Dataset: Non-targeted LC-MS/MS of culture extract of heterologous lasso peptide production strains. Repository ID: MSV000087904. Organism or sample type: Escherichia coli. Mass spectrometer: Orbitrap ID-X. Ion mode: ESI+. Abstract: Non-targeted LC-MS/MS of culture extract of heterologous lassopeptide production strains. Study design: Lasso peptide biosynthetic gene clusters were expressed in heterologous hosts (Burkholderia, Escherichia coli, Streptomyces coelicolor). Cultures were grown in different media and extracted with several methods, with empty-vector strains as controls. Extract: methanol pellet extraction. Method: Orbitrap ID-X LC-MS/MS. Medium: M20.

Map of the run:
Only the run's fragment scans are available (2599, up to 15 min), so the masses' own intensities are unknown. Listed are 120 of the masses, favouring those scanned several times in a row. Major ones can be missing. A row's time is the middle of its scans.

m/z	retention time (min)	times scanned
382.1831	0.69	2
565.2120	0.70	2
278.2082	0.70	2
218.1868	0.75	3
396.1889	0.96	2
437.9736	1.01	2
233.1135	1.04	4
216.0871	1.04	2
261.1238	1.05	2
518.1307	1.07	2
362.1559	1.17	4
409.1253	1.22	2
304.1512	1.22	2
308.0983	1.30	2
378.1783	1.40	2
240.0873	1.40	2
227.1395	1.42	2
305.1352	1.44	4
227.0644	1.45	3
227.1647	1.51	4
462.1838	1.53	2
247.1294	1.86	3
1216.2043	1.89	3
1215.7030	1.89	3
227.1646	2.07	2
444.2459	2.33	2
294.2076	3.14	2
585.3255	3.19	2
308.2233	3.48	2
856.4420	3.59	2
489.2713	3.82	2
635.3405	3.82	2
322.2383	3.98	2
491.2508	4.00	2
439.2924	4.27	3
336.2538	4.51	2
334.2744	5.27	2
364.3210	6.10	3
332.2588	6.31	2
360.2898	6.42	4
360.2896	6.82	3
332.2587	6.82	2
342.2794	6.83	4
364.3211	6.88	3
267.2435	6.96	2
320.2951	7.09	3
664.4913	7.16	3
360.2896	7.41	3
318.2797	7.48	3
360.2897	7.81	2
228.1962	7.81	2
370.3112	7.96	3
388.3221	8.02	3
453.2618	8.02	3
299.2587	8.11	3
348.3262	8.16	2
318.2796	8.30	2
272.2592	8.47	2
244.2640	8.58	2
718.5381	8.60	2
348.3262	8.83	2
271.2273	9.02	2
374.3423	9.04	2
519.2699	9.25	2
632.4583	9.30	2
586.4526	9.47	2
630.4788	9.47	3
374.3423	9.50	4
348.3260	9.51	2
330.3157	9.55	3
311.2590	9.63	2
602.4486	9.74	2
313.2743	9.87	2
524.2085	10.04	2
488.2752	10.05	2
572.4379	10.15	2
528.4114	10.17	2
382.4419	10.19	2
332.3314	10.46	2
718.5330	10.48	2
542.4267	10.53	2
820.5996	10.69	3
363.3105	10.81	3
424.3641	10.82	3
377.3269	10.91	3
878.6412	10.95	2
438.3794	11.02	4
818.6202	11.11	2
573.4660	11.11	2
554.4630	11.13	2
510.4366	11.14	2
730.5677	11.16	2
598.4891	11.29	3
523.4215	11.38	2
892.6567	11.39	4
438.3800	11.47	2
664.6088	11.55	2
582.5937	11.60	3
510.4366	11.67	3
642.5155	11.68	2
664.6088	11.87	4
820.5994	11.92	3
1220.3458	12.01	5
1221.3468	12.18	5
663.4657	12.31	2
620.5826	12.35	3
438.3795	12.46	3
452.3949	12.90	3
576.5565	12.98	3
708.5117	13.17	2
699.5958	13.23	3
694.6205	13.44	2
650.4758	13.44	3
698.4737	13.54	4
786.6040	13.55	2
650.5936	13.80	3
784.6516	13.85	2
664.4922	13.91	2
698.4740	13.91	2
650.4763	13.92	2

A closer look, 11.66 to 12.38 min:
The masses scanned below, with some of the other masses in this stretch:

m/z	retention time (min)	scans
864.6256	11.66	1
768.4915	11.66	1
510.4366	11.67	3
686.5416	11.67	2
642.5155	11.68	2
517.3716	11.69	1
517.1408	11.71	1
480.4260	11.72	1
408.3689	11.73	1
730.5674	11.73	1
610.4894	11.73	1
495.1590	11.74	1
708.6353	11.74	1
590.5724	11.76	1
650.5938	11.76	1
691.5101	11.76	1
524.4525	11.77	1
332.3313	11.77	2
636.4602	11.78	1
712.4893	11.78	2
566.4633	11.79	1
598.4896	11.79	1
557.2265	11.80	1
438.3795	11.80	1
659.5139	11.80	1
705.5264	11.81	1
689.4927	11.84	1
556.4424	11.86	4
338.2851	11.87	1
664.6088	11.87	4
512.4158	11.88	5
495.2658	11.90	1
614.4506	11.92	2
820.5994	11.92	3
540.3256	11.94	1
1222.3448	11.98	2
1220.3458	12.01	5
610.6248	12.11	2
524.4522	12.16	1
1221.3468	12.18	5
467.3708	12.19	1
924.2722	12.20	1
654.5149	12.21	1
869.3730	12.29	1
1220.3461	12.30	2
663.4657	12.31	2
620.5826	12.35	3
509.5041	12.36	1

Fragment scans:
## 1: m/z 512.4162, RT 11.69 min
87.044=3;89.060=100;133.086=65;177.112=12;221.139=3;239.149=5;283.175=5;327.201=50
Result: Ion C26H58NO8+, likely [M+NH4]+ of C26H54O8; structure open.
Peaks:
  m/z 89.060 C4H9O2+
  m/z 133.086 C6H13O3+
  m/z 177.112 C8H17O4+
  m/z 239.149 C10H23O6+
  m/z 283.175 C12H27O7+
  m/z 327.201 C14H31O8+

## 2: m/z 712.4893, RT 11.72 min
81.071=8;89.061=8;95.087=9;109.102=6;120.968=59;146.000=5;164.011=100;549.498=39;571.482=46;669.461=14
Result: Ion C37H72NNaO8P+, likely [M+Na]+ of C37H72NO8P; structure open.
Peaks:
  m/z 120.968 C2H2O4P+
  m/z 146.000 C4H5NO3P+
  m/z 571.482 C32H69NaO4P+

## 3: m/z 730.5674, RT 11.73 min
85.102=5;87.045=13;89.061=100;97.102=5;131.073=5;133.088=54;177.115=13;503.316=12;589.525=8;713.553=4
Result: Tentative composition C37H80NO12+.

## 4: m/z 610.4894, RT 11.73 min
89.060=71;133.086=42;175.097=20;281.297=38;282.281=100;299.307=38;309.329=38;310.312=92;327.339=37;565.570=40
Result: Ion C32H68NO9+, likely [M+NH4]+ of C32H64O9; structure open.

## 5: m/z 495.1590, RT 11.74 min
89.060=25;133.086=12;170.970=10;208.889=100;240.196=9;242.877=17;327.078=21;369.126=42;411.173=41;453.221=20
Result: Low-mass fragments fit 133.086 C6H13O3+, 89.060 C4H9O2+. Commonly read as 89.060 (polyethylene glycol unit), though other structures fit.

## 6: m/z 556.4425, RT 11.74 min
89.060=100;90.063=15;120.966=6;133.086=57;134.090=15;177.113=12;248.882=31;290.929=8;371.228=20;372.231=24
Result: Likely Octaethylene glycol monododecyl ether, CCCCCCCCCCCCOCCOCCOCCOCCOCCOCCOCCOCCO or a close isomer (C28H58O9, [M+NH4]+).
Peaks:
  m/z 89.060 C4H9O2+
  m/z 133.086 C6H13O3+
  m/z 177.113 C8H17O4+
  m/z 371.228 C16H35O9+

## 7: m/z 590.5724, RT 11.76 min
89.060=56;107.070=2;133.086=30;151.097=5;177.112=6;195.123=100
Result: Low-mass fragments fit 133.086 C6H13O3+, 89.060 C4H9O2+. Commonly read as 133.086 (polyethylene glycol unit), 89.060 (polyethylene glycol unit), though other structures fit.

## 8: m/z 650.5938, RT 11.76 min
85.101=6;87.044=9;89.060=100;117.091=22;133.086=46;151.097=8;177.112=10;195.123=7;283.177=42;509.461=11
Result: Tentative composition C37H80NO7+.
Chance of each structure for C37H76O7 [M+NH4]+:
  CCCCCCCCCCCCCCCCCCCCCCCCCOCCOCCOCCOCCOCCOCCO (in silico) 0.21
  none of these 0.79
Peaks:
  m/z 85.101 C6H13+
  m/z 87.044 C4H7O2+
  m/z 117.091 C6H13O2+
  m/z 151.097 C6H15O4+
  m/z 195.123 C8H19O5+

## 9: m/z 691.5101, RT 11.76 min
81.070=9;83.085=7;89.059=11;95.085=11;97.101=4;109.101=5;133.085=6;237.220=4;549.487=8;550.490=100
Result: Neutral losses: C2H8NO4P to 550.490. Low-mass fragments fit 133.085 C6H13O3+, 95.085 C7H11+, 89.059 C4H9O2+, 83.085 C6H11+, 81.070 C6H9+.

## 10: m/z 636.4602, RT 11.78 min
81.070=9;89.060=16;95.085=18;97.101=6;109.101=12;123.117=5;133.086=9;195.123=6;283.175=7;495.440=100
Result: Level 3: PE 28:0 | C33H66NO8P | [M+H]+.
Peaks:
  m/z 81.070 C6H9+
  m/z 95.085 C7H11+
  m/z 97.101 C7H13+
  m/z 109.101 C8H13+
  m/z 123.117 C9H15+
  m/z 195.123 C8H19O5+
  m/z 495.440 C31H59O4+

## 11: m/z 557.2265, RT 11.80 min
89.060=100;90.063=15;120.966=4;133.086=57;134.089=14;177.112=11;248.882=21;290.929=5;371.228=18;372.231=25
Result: Low-mass fragments fit 133.086 C6H13O3+, 89.060 C4H9O2+. Commonly read as 133.086 (polyethylene glycol unit), 89.060 (polyethylene glycol unit), though other structures fit.

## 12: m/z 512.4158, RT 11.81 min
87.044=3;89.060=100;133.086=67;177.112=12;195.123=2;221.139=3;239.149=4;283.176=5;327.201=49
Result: Ion C26H58NO8+, likely [M+NH4]+ of C26H54O8; structure open.
Peaks:
  m/z 89.060 C4H9O2+
  m/z 133.086 C6H13O3+
  m/z 177.112 C8H17O4+
  m/z 239.149 C10H23O6+
  m/z 283.176 C12H27O7+
  m/z 327.201 C14H31O8+

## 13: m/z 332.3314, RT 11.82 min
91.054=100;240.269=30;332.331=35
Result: Benzyl-dimethyl-tetradecylammonium, CCCCCCCCCCCCCC[N+](C)(C)Cc1ccccc1 or a close isomer (C23H42N, [M]+).
Peaks:
  m/z 91.054 C7H7+
  m/z 240.269 C16H34N+ (C7H8 lost)
  m/z 332.331 precursor

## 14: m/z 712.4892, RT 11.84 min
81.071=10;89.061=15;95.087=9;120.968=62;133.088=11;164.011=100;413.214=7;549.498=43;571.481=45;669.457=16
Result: Ion C37H72NNaO8P+, likely [M+Na]+ of C37H72NO8P; structure open.
Peaks:
  m/z 81.071 C6H9+
  m/z 120.968 C2H2O4P+
  m/z 549.498 C32H70O4P+
  m/z 571.481 C32H69NaO4P+

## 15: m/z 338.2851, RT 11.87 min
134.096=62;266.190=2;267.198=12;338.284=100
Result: Composition C24H36N+; not identified further.
Peaks:
  m/z 134.096 C9H12N+
  m/z 267.198 C19H25N+•
  m/z 338.284 precursor

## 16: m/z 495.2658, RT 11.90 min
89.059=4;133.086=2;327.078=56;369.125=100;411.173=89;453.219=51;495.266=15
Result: Ion C30H40O4P+, likely [M+H]+ of C30H39O4P; structure open.
Chance of each structure for C30H39O4P [M+H]+:
  bis[2,6-di(propan-2-yl)phenyl] phenyl phosphate, CC(C)c1cccc(C(C)C)c1OP(=O)(Oc1ccccc1)Oc1c(C(C)C)cccc1C(C)C 0.25
  bis[2,4-di(propan-2-yl)phenyl] phenyl phosphate, CC(C)c1ccc(OP(=O)(Oc2ccccc2)Oc2ccc(C(C)C)cc2C(C)C)c(C(C)C)c1 0.13
  CC(C)c1ccc(OP(=O)(Oc2ccccc2)Oc2ccc(C(C)C)c(C(C)C)c2)cc1C(C)C (in silico) 0.03
  none of these 0.59
Peaks:
  m/z 327.078 C18H16O4P+
  m/z 369.125 C21H22O4P+
  m/z 411.173 C24H28O4P+ (C6H12 lost)
  m/z 453.219 C27H34O4P+ (C3H6 lost)
  m/z 495.266 precursor

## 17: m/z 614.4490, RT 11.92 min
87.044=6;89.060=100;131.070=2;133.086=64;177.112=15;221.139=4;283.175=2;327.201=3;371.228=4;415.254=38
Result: Ion C30H64NO11+, likely [M+NH4]+ of C30H60O11; structure open. Likely class: Carboxylic acids and derivatives.
Chance of each structure for C30H60O11 [M+NH4]+:
  CCCCCCCCCCCOCCOCCOCCOCCOCCOCCOCCOCCOCCC(=O)O (in silico) 0.11
  CCCCCCCCCCCC(=O)OCCOCCOCCOCCOCCOCCOCCOCCOCCO 0.06
  CCCCCCCCCCCOCCOCCOCCOCCOCCOCCOCCOCCOCC(=O)OC (in silico) 0.06
  none of these 0.77
Peaks:
  m/z 87.044 C4H7O2+
  m/z 89.060 C4H9O2+
  m/z 133.086 C6H13O3+
  m/z 177.112 C8H17O4+
  m/z 221.139 C10H21O5+
  m/z 415.254 C18H39O10+

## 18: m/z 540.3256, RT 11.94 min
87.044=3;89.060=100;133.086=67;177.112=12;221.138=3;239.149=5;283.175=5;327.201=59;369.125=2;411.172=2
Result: Low-mass fragments fit 133.086 C6H13O3+, 89.060 C4H9O2+. Commonly read as 133.086 (polyethylene glycol unit), 89.060 (polyethylene glycol unit), though other structures fit.

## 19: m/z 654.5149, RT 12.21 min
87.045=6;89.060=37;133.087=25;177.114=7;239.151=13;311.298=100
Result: Tentative composition C34H72NO10+. Another ion of the same compound would help confirm this. Some main peaks are unassigned, so the spectrum may be mixed.

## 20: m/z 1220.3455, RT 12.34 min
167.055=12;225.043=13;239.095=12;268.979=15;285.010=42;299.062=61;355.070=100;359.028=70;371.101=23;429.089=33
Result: Reads as siloxane background ion.

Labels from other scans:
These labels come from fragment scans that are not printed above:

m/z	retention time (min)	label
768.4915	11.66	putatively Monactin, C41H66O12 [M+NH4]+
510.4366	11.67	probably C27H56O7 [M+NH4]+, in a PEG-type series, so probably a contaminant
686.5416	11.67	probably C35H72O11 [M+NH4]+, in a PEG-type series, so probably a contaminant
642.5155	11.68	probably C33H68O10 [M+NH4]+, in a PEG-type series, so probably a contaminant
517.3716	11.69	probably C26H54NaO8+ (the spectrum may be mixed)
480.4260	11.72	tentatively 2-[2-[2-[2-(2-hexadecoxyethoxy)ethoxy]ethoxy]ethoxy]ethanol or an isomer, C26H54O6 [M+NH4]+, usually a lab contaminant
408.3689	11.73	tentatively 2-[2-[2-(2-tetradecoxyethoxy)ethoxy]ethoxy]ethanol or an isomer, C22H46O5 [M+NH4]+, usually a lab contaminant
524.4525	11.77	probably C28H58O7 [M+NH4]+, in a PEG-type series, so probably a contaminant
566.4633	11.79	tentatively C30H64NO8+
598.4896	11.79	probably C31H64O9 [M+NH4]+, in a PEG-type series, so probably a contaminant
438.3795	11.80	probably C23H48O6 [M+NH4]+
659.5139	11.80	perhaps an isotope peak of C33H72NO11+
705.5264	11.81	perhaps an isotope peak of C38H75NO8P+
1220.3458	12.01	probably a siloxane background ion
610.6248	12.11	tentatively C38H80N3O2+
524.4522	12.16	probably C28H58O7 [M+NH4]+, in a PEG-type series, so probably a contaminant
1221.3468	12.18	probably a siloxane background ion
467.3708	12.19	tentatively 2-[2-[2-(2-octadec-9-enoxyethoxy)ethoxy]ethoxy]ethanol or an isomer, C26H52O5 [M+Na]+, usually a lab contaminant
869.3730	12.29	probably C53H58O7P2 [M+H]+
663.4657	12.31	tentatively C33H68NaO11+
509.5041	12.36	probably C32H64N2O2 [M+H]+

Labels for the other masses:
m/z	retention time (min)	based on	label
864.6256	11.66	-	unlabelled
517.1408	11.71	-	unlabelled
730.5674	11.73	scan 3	tentatively C37H80NO12+, in a PEG-type series, so probably a contaminant
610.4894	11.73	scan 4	probably C32H64O9 [M+NH4]+
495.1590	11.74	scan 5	unlabelled
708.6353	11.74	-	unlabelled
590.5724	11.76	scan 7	unlabelled
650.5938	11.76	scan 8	tentatively C37H80NO7+
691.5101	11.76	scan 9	unlabelled
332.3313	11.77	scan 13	Benzyl-dimethyl-tetradecylammonium or an isomer, C23H42N [M]+, usually a lab contaminant
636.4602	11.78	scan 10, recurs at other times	PE 28:0, C33H66NO8P [M+H]+ (perhaps background, or a peak's tail)
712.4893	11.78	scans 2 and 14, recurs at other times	probably C37H72NO8P [M+Na]+ (perhaps background, or a peak's tail)
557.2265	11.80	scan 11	unlabelled
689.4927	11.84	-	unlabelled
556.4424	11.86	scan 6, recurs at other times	likely Octaethylene glycol monododecyl ether or an isomer, C28H58O9 [M+NH4]+, usually a lab contaminant (perhaps background, or a peak's tail)
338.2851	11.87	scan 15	C24H36N+
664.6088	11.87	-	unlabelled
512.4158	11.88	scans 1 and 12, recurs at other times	probably C26H54O8 [M+NH4]+ (perhaps background, or a peak's tail)
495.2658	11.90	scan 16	probably C30H39O4P [M+H]+
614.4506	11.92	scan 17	probably C30H60O11 [M+NH4]+
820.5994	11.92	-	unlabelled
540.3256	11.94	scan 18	unlabelled
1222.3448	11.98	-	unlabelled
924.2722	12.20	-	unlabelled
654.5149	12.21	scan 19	tentatively C34H72NO10+ (the spectrum may be mixed)
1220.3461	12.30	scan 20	probably a siloxane background ion
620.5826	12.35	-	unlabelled